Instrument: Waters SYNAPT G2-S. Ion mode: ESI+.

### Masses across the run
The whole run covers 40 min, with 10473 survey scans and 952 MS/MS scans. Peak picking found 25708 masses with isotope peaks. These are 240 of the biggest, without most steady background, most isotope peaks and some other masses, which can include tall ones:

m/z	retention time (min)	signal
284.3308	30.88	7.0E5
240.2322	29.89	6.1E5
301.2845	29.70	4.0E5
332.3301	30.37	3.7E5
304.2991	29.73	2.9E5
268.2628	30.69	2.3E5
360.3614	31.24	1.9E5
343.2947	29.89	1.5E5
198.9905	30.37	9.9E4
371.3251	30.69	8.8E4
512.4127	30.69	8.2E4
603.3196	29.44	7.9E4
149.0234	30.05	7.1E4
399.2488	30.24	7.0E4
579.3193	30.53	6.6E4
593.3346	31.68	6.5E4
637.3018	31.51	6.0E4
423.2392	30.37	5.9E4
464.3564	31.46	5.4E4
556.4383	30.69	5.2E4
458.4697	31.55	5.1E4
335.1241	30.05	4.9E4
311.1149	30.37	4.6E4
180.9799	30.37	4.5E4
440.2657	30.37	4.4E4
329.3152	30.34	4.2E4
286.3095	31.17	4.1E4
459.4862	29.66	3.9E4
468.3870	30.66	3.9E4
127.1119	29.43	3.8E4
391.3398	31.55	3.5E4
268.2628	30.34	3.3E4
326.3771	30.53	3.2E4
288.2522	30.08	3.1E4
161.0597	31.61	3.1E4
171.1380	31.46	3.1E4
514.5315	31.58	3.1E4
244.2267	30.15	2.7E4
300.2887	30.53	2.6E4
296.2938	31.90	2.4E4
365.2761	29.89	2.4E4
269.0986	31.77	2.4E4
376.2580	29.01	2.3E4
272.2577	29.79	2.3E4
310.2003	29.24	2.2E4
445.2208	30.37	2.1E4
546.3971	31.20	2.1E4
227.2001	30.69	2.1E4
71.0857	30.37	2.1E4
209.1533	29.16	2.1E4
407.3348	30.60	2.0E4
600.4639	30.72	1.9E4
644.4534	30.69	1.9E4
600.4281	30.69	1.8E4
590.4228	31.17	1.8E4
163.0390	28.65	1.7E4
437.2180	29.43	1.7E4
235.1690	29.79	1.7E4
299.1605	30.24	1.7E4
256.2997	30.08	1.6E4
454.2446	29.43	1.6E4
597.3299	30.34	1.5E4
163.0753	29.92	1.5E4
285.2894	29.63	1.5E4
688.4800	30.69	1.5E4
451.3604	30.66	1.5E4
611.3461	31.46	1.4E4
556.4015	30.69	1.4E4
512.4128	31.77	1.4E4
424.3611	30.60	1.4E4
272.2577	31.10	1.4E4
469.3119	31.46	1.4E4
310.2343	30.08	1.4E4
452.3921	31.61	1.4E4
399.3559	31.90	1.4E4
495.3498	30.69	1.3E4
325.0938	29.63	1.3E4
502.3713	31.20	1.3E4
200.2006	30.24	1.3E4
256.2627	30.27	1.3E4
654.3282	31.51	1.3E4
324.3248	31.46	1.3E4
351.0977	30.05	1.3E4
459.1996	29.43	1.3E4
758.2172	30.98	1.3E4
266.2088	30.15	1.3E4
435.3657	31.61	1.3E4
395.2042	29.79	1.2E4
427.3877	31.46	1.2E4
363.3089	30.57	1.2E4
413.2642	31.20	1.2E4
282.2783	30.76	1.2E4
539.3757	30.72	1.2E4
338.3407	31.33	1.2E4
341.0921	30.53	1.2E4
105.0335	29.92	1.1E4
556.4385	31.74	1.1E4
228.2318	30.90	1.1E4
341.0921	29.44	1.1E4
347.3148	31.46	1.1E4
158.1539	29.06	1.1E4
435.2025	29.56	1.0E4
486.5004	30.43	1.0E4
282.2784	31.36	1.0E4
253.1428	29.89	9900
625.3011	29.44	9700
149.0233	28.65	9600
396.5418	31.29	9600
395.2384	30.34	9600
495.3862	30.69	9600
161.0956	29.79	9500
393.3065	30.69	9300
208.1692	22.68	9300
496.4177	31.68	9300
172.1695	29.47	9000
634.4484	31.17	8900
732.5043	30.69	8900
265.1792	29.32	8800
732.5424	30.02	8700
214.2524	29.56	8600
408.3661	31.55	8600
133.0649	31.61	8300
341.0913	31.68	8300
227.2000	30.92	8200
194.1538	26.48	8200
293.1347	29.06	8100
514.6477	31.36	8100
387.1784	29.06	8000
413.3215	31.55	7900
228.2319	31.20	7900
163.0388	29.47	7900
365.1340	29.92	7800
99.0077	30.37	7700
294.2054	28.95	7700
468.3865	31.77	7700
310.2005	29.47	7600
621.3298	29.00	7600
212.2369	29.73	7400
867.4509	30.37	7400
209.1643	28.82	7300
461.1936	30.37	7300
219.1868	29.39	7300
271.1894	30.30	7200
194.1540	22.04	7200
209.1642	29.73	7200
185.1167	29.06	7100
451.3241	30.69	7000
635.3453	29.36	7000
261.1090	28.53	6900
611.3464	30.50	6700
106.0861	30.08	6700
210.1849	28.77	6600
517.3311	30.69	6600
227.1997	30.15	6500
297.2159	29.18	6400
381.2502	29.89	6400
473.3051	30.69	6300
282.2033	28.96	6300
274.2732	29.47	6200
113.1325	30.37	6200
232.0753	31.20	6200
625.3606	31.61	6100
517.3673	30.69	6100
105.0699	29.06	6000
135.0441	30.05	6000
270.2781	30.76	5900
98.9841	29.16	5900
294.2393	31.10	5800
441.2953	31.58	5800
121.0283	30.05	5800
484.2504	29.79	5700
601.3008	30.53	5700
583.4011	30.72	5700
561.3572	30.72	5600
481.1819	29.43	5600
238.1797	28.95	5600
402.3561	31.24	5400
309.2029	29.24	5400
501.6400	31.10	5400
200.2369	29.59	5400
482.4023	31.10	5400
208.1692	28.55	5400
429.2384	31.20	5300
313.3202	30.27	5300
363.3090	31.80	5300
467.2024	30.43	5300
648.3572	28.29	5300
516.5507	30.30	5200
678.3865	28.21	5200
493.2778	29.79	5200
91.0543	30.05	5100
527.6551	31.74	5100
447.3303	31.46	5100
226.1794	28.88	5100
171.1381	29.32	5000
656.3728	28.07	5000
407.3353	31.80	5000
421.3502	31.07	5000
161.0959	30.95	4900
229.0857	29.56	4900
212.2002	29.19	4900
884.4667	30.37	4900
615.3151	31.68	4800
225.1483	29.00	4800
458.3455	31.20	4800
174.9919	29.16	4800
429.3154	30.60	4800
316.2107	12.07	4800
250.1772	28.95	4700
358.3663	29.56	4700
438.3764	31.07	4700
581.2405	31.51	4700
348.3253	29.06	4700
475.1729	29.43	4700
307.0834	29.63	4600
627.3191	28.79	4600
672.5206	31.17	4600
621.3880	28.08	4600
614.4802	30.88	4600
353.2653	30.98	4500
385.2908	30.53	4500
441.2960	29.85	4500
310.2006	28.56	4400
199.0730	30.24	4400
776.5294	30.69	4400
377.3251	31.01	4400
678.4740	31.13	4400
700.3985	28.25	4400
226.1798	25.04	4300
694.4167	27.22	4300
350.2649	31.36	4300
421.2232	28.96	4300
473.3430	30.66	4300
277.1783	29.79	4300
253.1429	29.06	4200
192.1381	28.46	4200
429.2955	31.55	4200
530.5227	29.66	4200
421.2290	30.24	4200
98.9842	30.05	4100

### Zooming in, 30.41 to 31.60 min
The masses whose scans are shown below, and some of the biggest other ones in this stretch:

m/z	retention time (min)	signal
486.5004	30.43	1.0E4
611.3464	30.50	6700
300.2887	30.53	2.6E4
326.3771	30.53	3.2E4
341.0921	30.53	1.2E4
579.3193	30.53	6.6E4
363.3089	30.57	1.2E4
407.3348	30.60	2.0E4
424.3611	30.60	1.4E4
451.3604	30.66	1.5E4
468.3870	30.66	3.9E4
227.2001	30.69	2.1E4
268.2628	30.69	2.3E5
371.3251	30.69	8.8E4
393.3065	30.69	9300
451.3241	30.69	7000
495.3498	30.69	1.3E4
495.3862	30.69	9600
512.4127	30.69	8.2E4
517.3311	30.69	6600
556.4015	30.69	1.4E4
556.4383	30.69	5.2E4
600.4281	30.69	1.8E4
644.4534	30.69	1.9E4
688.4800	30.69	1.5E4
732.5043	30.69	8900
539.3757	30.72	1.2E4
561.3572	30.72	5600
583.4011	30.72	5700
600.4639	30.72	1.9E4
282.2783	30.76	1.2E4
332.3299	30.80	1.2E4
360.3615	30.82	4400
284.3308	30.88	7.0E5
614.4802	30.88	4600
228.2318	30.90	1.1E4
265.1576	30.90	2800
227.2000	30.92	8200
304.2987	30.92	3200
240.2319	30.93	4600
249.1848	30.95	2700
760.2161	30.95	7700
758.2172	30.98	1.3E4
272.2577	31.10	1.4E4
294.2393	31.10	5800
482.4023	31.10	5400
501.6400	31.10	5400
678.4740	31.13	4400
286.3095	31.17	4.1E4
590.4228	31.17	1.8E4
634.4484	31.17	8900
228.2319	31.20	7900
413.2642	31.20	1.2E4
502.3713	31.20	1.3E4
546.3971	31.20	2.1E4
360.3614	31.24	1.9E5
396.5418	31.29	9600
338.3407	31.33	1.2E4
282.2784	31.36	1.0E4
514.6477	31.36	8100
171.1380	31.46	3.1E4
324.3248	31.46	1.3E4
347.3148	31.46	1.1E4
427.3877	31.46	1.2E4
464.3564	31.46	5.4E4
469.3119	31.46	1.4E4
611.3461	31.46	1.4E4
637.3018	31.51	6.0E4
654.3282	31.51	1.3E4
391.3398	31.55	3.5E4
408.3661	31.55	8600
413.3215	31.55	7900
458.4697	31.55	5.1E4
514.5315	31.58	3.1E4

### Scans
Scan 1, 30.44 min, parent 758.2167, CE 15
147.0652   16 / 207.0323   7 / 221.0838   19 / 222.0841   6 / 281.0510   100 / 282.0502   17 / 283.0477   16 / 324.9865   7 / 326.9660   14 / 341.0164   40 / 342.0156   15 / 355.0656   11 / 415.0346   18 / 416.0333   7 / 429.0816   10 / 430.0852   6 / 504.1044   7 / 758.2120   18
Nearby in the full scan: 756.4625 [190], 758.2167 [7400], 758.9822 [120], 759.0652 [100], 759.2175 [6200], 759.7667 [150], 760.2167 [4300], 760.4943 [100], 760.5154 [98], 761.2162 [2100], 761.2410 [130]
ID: Reads as siloxane background ion. Confidence 0.95.

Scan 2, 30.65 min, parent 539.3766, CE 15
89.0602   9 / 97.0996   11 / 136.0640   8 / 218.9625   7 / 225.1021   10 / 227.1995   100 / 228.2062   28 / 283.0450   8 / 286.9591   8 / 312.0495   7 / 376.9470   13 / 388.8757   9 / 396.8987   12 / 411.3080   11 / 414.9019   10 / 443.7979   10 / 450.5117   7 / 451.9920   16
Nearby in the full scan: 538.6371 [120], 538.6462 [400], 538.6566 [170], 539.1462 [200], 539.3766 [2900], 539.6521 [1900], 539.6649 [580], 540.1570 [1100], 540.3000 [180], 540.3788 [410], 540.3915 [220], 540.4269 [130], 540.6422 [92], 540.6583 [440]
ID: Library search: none. Formula: undetermined. Fragments with one fitting formula: 97.0996 C7H13+, 89.0602 C4H9O2+. The spectrum may be mixed.

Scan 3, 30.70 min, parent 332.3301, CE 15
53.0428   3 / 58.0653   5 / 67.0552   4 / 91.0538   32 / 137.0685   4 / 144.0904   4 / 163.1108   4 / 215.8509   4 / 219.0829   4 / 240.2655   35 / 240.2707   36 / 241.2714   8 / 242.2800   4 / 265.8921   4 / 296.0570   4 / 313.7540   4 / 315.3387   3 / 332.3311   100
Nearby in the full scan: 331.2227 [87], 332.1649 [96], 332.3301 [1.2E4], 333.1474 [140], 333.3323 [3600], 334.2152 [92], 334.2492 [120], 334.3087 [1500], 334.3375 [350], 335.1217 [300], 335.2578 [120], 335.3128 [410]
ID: Tentative composition C23H42N+.

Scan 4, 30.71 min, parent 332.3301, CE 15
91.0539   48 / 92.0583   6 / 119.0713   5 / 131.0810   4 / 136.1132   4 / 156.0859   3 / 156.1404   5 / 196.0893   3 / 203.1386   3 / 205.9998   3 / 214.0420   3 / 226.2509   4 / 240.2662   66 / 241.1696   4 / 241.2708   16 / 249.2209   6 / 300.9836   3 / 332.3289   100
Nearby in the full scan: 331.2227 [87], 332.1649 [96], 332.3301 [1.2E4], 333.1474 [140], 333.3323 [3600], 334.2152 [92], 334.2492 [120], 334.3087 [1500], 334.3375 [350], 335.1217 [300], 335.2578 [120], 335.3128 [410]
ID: Tentatively Benzyl-dimethyl-tetradecylammonium, CCCCCCCCCCCCCC[N+](C)(C)Cc1ccccc1 or a related isomer (C23H42N, [M]+). This scan alone may not settle the call. Confidence 0.53.
Annotated peaks:
91.0539: C7H7+
136.1132: C9H14N+
226.2509: C15H32N+
240.2662: C16H34N+ loss of C7H8
332.3289: C23H42N+ precursor

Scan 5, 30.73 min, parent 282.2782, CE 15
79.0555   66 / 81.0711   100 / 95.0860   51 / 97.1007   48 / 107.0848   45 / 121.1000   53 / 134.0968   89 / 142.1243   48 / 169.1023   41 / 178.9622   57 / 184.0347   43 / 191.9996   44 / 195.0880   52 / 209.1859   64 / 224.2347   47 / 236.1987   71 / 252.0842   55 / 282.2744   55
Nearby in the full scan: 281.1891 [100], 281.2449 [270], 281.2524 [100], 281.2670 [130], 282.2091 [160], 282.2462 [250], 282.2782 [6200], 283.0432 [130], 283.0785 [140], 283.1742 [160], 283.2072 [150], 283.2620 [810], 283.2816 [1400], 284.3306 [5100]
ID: Tentative composition C18H36NO+. This spectrum alone may not be enough to confirm it. Some main peaks are unassigned, so the spectrum may be mixed.

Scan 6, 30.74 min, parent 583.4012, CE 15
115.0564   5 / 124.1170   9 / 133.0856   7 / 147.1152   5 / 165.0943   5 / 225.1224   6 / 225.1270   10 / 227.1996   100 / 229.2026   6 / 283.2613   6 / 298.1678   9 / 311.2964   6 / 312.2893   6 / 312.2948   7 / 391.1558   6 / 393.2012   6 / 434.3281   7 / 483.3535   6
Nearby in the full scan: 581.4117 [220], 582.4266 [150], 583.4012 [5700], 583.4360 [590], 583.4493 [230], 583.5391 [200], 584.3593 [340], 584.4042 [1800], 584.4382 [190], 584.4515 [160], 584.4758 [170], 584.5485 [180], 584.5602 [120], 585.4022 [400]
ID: Tentative composition C29H59O11+. This ion alone may not settle the call. Confidence 0.89.
Annotated peaks:
133.0856: C6H13O3+
147.1152: C11H15+
225.1270: C16H17O+
227.1996: C14H27O2+
283.2613: C18H35O2+
311.2964: C20H39O2+
483.3535: C24H51O9+

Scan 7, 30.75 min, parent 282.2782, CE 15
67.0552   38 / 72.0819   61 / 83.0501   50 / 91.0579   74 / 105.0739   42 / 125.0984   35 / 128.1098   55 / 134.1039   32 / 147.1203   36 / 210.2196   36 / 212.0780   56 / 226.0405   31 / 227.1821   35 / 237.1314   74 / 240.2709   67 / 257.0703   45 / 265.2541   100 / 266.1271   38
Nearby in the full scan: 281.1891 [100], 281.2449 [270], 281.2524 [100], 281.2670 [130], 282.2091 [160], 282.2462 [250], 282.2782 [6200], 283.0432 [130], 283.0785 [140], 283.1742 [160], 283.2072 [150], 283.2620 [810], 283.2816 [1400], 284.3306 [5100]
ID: Tentative composition C18H36NO+. Some main peaks are unassigned, so the spectrum may be mixed.

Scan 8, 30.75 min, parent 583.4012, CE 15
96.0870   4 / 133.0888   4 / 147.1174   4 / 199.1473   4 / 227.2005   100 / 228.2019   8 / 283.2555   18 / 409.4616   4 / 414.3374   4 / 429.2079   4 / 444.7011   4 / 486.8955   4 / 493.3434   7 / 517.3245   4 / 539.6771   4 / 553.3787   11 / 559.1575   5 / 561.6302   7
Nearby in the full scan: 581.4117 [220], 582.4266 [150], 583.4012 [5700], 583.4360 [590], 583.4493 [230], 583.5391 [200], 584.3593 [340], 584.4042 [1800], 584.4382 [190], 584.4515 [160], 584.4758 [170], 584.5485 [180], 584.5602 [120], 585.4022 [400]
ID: Tentative composition C29H59O11+. This ion alone may not settle the call. Confidence 0.87.
Annotated peaks:
147.1174: C11H15+
227.2005: C14H27O2+

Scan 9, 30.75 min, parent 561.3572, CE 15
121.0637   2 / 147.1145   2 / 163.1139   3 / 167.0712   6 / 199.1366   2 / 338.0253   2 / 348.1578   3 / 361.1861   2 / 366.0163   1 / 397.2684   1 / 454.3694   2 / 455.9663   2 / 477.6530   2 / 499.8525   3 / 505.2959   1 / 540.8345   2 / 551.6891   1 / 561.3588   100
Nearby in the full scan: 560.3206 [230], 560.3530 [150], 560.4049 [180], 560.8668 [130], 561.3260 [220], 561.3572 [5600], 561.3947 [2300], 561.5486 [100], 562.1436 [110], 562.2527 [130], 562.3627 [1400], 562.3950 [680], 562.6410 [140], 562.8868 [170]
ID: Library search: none. Formula: undetermined. Mass differences fit C4H8 to 505.2959.

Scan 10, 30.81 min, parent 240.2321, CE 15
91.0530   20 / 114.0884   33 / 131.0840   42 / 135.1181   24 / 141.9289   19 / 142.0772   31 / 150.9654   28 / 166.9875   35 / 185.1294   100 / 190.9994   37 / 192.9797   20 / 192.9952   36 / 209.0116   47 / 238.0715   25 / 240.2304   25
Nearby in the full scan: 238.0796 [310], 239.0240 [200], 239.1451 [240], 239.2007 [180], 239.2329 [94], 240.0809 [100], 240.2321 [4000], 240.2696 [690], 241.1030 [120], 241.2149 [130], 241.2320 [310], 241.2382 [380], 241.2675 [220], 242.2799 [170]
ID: The ion is C15H30NO+. Possibly formed in the source. Some main peaks are unassigned, so the spectrum may be mixed.

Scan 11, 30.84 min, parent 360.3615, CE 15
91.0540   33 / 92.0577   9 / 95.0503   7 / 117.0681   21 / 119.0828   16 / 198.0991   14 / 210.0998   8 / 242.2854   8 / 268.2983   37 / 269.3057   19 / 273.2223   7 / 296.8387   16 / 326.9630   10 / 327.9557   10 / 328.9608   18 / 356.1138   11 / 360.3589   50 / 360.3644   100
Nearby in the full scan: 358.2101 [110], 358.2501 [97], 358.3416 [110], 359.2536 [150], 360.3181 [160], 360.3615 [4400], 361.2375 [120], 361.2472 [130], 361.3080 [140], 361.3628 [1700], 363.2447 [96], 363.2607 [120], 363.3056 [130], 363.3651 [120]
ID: Tentatively Cetalkonium, CCCCCCCCCCCCCCCC[N+](C)(C)Cc1ccccc1 or a related isomer (C25H46N, [M]+).

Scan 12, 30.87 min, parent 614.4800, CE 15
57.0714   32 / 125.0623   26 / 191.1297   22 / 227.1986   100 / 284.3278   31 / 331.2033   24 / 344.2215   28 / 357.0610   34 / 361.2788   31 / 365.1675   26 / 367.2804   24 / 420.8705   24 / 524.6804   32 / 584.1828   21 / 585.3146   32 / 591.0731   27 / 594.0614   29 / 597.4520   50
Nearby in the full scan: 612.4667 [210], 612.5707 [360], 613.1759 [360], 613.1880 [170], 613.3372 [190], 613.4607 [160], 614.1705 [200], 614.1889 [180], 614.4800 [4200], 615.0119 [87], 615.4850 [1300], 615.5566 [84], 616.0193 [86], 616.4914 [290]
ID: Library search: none. Formula: undetermined. Mass differences fit NH3 to 597.4520. Fragments with one fitting formula: 57.0714 C4H9+.

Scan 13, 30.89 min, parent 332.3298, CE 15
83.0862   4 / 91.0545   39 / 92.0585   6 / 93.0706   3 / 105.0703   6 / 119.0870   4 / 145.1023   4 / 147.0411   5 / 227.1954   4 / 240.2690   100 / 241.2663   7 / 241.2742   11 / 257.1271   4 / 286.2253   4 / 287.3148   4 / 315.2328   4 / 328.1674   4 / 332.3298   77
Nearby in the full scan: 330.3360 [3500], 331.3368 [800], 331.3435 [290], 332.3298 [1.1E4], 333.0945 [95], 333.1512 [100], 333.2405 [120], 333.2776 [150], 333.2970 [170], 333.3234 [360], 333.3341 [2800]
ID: [M]+ of C23H42N: Benzyl-dimethyl-tetradecylammonium, CCCCCCCCCCCCCC[N+](C)(C)Cc1ccccc1, or an isomer much like it. Confidence 0.91.
Annotated peaks:
83.0862: C6H11+
91.0545: C7H7+
105.0703: C8H9+
145.1023: C11H13+
240.2690: C16H34N+ loss of C7H8
332.3298: C23H42N+ precursor

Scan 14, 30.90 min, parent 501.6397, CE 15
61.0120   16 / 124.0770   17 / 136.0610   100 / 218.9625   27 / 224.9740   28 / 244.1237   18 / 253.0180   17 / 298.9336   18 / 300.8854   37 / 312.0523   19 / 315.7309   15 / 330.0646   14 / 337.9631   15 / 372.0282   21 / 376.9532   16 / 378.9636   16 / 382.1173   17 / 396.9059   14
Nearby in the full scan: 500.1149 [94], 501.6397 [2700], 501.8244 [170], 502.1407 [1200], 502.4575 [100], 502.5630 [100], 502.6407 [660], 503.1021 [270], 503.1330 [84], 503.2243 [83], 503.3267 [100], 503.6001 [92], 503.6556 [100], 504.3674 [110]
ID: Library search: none. Formula: undetermined. Fragments with one fitting formula: 124.0770 C7H10NO+.

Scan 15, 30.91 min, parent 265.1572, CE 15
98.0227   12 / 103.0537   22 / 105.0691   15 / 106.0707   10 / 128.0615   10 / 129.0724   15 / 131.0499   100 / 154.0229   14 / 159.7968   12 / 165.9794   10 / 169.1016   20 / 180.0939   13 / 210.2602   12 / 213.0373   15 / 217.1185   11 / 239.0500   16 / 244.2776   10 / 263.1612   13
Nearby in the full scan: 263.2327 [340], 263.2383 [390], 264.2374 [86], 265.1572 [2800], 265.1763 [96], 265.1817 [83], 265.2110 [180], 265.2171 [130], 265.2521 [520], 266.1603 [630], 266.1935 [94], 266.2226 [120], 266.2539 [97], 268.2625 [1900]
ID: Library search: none. Tentative formulas, best first: C19H21O+ 0.89; C14H21N2O3+ 0.11. If C19H21O+: assigned ions: 169.1016 C13H13+, 131.0499 C9H7O+, 105.0691 C8H9+, 103.0537 C8H7+.

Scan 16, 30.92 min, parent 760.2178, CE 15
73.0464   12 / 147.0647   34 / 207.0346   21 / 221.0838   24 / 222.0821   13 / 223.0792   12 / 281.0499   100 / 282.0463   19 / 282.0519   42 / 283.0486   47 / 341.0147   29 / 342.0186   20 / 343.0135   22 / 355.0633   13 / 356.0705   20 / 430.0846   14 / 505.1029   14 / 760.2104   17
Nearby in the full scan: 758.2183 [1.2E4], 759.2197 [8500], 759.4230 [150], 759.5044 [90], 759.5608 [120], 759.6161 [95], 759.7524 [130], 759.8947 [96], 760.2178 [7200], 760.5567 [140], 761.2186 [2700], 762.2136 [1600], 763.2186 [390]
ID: Reads as siloxane background ion. Confidence 0.95.

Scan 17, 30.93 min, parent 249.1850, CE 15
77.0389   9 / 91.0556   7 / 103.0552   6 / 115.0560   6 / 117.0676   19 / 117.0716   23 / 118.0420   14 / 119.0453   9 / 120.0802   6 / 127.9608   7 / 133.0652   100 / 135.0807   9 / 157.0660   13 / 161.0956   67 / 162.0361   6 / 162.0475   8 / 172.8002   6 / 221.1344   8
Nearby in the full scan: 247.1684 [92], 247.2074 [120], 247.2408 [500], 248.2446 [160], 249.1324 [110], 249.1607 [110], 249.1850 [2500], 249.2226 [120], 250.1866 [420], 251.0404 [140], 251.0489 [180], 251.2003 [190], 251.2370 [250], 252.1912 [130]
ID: Tentative composition C16H25O2+. Confidence 0.59.
Annotated peaks:
77.0389: C6H5+
91.0556: C7H7+
103.0552: C8H7+
117.0676: C9H9+
133.0652: C9H9O+
135.0807: C9H11O+
161.0956: C11H13O+ loss of C5H12O

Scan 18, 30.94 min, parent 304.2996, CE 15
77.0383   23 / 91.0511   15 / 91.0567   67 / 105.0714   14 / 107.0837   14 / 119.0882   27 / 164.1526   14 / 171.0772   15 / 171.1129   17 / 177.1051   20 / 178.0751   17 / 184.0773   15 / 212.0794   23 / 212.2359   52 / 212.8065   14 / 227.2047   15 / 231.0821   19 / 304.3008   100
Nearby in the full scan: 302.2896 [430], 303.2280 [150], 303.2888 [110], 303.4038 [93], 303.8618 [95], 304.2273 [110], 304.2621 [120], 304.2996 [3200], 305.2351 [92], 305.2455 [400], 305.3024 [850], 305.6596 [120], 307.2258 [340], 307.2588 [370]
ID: Tentative composition C21H38N+. Some main peaks are unassigned, so the spectrum may be mixed.

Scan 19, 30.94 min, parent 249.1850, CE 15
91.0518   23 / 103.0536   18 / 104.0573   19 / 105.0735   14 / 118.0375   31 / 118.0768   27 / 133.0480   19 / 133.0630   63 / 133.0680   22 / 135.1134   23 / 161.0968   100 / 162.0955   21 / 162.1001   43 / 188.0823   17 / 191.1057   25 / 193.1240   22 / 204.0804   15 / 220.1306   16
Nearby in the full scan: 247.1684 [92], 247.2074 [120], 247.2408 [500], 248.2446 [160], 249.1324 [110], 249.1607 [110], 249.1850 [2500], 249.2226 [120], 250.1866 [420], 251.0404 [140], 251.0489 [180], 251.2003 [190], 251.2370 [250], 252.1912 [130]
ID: Tentative composition C16H25O2+. Some main peaks are unassigned, so the spectrum may be mixed.

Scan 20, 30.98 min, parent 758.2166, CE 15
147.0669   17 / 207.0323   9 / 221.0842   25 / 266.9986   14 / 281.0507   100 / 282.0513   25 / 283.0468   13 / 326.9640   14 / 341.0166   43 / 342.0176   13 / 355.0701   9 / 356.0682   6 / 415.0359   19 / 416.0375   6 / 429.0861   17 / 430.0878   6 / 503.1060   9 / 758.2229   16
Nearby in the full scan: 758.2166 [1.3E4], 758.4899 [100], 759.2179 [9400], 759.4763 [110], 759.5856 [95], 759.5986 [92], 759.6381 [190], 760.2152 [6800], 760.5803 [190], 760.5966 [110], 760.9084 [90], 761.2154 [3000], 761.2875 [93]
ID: Reads as siloxane background ion. Confidence 0.95.

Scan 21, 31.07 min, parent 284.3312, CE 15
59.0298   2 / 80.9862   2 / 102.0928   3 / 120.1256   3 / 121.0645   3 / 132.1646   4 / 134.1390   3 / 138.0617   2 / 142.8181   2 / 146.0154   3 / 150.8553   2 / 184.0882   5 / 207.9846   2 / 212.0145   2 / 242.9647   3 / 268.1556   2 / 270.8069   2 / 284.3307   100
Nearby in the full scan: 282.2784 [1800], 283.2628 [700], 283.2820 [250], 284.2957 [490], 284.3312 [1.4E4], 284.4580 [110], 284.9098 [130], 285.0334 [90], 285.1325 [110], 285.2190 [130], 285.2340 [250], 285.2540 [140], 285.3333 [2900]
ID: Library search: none. Formula: undetermined.

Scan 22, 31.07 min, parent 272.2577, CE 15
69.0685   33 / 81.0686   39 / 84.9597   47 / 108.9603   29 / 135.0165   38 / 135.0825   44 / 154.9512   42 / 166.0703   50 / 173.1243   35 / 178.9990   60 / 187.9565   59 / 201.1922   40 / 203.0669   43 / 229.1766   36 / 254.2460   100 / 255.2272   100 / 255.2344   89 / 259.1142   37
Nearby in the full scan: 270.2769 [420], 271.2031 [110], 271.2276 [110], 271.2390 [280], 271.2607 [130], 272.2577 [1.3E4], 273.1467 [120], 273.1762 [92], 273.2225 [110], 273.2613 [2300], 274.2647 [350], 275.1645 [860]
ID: Tentative composition C16H34NO2+. Some main peaks are unassigned, so the spectrum may be mixed.

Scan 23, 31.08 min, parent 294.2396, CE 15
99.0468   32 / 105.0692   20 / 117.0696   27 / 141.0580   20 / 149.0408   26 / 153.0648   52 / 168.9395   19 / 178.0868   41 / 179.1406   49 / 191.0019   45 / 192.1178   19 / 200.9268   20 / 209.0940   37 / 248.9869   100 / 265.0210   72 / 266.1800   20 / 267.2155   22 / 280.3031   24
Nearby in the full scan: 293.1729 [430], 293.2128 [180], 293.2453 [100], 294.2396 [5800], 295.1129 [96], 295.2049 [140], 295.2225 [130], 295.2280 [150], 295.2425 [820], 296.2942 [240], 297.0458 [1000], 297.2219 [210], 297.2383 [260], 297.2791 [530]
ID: Tentative composition C16H33NNaO2+. This ion alone may not settle the call. Some main peaks are unassigned, so the spectrum may be mixed.

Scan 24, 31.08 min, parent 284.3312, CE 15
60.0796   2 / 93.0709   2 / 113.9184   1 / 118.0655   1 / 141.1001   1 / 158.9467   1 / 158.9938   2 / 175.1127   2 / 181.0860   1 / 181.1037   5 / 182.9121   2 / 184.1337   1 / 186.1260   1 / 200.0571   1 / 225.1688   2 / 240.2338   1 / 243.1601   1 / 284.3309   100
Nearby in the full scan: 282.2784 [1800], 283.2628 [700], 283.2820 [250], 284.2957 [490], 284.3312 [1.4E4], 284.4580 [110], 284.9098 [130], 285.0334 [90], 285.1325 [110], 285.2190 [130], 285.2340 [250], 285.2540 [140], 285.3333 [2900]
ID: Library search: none. Formula: undetermined. Fragments with one fitting formula: 60.0796 C3H10N+.

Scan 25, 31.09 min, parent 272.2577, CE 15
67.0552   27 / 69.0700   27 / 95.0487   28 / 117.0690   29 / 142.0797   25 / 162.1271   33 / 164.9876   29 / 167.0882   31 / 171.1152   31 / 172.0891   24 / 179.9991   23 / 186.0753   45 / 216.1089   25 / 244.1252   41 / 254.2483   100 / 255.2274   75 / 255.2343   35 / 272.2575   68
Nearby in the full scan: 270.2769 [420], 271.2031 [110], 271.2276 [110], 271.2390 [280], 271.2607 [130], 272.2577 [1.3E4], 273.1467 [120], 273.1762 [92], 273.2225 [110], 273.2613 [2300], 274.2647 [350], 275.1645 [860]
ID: Tentative composition C16H34NO2+. Some main peaks are unassigned, so the spectrum may be mixed.

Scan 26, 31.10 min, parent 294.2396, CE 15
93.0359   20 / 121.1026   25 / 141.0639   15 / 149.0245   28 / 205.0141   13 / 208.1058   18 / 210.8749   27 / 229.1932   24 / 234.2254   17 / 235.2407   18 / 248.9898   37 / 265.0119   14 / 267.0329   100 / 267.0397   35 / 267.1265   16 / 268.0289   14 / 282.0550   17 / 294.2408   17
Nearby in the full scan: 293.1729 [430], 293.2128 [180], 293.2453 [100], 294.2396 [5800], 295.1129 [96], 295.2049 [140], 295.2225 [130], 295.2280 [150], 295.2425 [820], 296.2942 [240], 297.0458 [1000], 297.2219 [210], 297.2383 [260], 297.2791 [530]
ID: Tentative composition C16H33NNaO2+. This ion alone may not settle the call. Some main peaks are unassigned, so the spectrum may be mixed.

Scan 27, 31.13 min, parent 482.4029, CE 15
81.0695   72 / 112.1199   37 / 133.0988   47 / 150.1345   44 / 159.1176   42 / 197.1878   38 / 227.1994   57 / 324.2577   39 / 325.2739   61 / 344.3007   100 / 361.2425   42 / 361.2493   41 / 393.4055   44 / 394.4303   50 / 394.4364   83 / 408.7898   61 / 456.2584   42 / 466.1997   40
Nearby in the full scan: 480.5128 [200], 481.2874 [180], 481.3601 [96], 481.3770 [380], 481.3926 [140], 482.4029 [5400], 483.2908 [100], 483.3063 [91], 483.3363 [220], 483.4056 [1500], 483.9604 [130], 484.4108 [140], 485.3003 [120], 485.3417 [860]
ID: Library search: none. Tentative formulas, best first: C29H56NO2S+ 0.39.

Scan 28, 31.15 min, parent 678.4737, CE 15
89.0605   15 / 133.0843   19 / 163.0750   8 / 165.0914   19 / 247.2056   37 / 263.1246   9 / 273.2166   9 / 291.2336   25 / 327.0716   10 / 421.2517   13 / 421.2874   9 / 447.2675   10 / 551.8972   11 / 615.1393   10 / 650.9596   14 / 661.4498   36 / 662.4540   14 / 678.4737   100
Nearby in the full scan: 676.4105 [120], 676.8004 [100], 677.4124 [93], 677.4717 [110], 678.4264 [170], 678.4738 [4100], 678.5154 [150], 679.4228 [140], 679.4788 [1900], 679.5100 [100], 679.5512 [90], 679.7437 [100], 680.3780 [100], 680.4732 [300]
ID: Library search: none. Formula: undetermined. Mass differences fit NH3 to 661.4498. Fragments with one fitting formula: 89.0605 C4H9O2+.

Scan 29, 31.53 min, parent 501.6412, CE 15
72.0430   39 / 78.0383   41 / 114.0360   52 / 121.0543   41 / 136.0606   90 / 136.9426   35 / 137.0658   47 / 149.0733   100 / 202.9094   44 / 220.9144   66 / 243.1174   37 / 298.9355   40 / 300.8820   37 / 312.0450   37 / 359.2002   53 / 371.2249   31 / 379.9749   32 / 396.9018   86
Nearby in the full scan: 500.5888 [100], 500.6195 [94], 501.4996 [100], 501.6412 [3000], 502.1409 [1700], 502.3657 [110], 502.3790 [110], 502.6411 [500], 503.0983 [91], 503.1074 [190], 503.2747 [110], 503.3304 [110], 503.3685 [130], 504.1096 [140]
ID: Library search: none. Formula: undetermined. Fragments with one fitting formula: 72.0430 C3H6NO+.

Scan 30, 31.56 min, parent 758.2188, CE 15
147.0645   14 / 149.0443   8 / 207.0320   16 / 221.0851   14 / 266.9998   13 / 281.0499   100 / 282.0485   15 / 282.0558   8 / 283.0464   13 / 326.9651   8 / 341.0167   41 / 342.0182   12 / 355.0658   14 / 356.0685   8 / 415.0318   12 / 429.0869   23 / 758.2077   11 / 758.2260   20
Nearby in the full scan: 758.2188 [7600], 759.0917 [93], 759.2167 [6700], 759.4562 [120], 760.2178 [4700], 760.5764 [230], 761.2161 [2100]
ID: Reads as siloxane background ion. This scan alone may not settle the call. Confidence 0.93.

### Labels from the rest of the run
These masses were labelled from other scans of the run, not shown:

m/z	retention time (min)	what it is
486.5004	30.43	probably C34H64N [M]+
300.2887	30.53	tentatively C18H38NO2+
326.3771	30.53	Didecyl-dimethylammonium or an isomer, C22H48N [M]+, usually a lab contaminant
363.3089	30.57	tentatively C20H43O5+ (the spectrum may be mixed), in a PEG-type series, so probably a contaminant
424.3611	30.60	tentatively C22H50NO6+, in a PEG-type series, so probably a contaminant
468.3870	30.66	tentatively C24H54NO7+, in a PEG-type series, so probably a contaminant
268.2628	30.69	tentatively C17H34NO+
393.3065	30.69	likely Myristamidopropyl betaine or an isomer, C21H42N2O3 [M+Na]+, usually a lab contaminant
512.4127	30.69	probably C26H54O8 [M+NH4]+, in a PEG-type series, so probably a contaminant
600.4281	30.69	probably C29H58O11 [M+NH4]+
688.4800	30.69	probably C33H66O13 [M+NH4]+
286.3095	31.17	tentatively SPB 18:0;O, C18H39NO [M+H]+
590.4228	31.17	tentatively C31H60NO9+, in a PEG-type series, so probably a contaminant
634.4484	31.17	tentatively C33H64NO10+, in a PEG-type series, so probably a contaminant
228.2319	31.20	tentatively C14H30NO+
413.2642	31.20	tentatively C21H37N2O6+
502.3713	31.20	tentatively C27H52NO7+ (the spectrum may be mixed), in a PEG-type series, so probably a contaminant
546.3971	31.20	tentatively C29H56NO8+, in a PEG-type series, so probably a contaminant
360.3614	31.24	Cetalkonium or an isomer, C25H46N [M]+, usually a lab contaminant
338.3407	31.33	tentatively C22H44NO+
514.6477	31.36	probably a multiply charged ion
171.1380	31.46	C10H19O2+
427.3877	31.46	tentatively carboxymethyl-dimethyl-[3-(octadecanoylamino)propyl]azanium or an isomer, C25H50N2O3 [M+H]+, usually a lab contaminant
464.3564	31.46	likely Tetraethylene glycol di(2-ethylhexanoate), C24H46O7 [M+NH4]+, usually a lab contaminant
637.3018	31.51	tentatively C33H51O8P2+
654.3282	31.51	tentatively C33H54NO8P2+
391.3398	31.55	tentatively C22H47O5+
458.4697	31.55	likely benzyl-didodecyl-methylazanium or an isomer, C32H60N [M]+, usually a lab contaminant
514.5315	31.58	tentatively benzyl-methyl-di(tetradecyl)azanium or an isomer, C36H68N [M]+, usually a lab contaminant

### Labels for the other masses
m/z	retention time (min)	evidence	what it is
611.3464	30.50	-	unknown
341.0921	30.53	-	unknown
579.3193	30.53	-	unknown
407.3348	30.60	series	likely a PEG-type polymer or detergent, in a series with steps of C2H4O
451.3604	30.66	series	likely a PEG-type polymer or detergent, in a series with steps of C2H4O
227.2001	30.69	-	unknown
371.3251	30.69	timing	probably [M+H]+ of the molecule that gives 393.3065 (likely Myristamidopropyl betaine or an isomer), usually a lab contaminant
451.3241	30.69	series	likely a PEG-type polymer or detergent, in a series with steps of C2H4O
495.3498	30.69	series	likely a PEG-type polymer or detergent, in a series with steps of C2H4O
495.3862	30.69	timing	probably [M+H]+ of the molecule that gives 512.4127 (C26H54O8), in a PEG-type series, so probably a contaminant
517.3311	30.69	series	likely a PEG-type polymer or detergent, in a series with steps of C2H4O
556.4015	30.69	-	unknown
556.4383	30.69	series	likely a PEG-type polymer or detergent, in a series with steps of C2H4O
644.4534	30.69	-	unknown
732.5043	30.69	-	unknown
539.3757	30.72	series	likely a PEG-type polymer or detergent, in a series with steps of C2H4O
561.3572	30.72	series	likely a PEG-type polymer or detergent, in a series with steps of C2H4O
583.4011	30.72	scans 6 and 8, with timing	probably [M+H]+ of the molecule that gives 600.4281 (C29H58O11)
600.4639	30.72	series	likely a PEG-type polymer or detergent, in a series with steps of C2H4O
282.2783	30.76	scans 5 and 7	tentatively C18H36NO+ (the spectrum may be mixed)
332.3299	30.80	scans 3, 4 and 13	Benzyl-dimethyl-tetradecylammonium or an isomer, C23H42N [M]+, usually a lab contaminant
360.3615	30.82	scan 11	tentatively Cetalkonium or an isomer, C25H46N [M]+, usually a lab contaminant
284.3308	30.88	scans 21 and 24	unknown
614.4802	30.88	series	likely a PEG-type polymer or detergent, in a series with steps of C2H4O
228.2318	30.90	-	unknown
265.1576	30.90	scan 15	unknown
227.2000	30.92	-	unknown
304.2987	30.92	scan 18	tentatively C21H38N+ (the spectrum may be mixed)
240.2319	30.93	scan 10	probably C15H30NO+ (the spectrum may be mixed)
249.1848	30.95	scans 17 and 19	tentatively C16H25O2+
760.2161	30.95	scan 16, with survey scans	probably an isotope peak of 758.2172
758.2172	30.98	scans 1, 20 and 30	probably a siloxane background ion
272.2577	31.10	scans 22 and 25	tentatively C16H34NO2+ (the spectrum may be mixed)
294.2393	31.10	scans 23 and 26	tentatively C16H33NNaO2+ (the spectrum may be mixed)
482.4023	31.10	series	likely a PEG-type polymer or detergent, in a series with steps of C2H4O
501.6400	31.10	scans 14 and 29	unknown
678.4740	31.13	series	likely a PEG-type polymer or detergent, in a series with steps of C2H4O
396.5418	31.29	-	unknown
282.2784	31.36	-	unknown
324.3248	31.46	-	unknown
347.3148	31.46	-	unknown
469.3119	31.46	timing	probably [M+Na]+ of the molecule that gives 464.3564 (likely Tetraethylene glycol di(2-ethylhexanoate)), usually a lab contaminant
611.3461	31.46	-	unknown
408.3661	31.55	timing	probably [M+NH4]+ of the molecule that gives 391.3398 (tentatively C22H46O5)
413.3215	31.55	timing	probably [M+Na]+ of the molecule that gives 391.3398 (tentatively C22H46O5)

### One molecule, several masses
- At 30.69 min, 2 masses probably come from one molecule, likely Myristamidopropyl betaine or an isomer (C21H42N2O3), usually a lab contaminant: 393.3065 [M+Na]+ and 371.3251 [M+H]+.
- At 30.69 min, 2 masses probably come from one molecule, C26H54O8, in a PEG-type series, so probably a contaminant: 512.4127 [M+NH4]+ and 495.3862 [M+H]+.
- At 30.69 min, 2 masses probably come from one molecule, C29H58O11: 600.4281 [M+NH4]+ and 583.4011 [M+H]+.
- At 31.46 min, 2 masses probably come from one molecule, likely Tetraethylene glycol di(2-ethylhexanoate) (C24H46O7), usually a lab contaminant: 464.3564 [M+NH4]+ and 469.3119 [M+Na]+.
- At 31.55 min, 3 masses probably come from one molecule, C22H46O5: 391.3398 [M+H]+, 413.3215 [M+Na]+ and 408.3661 [M+NH4]+.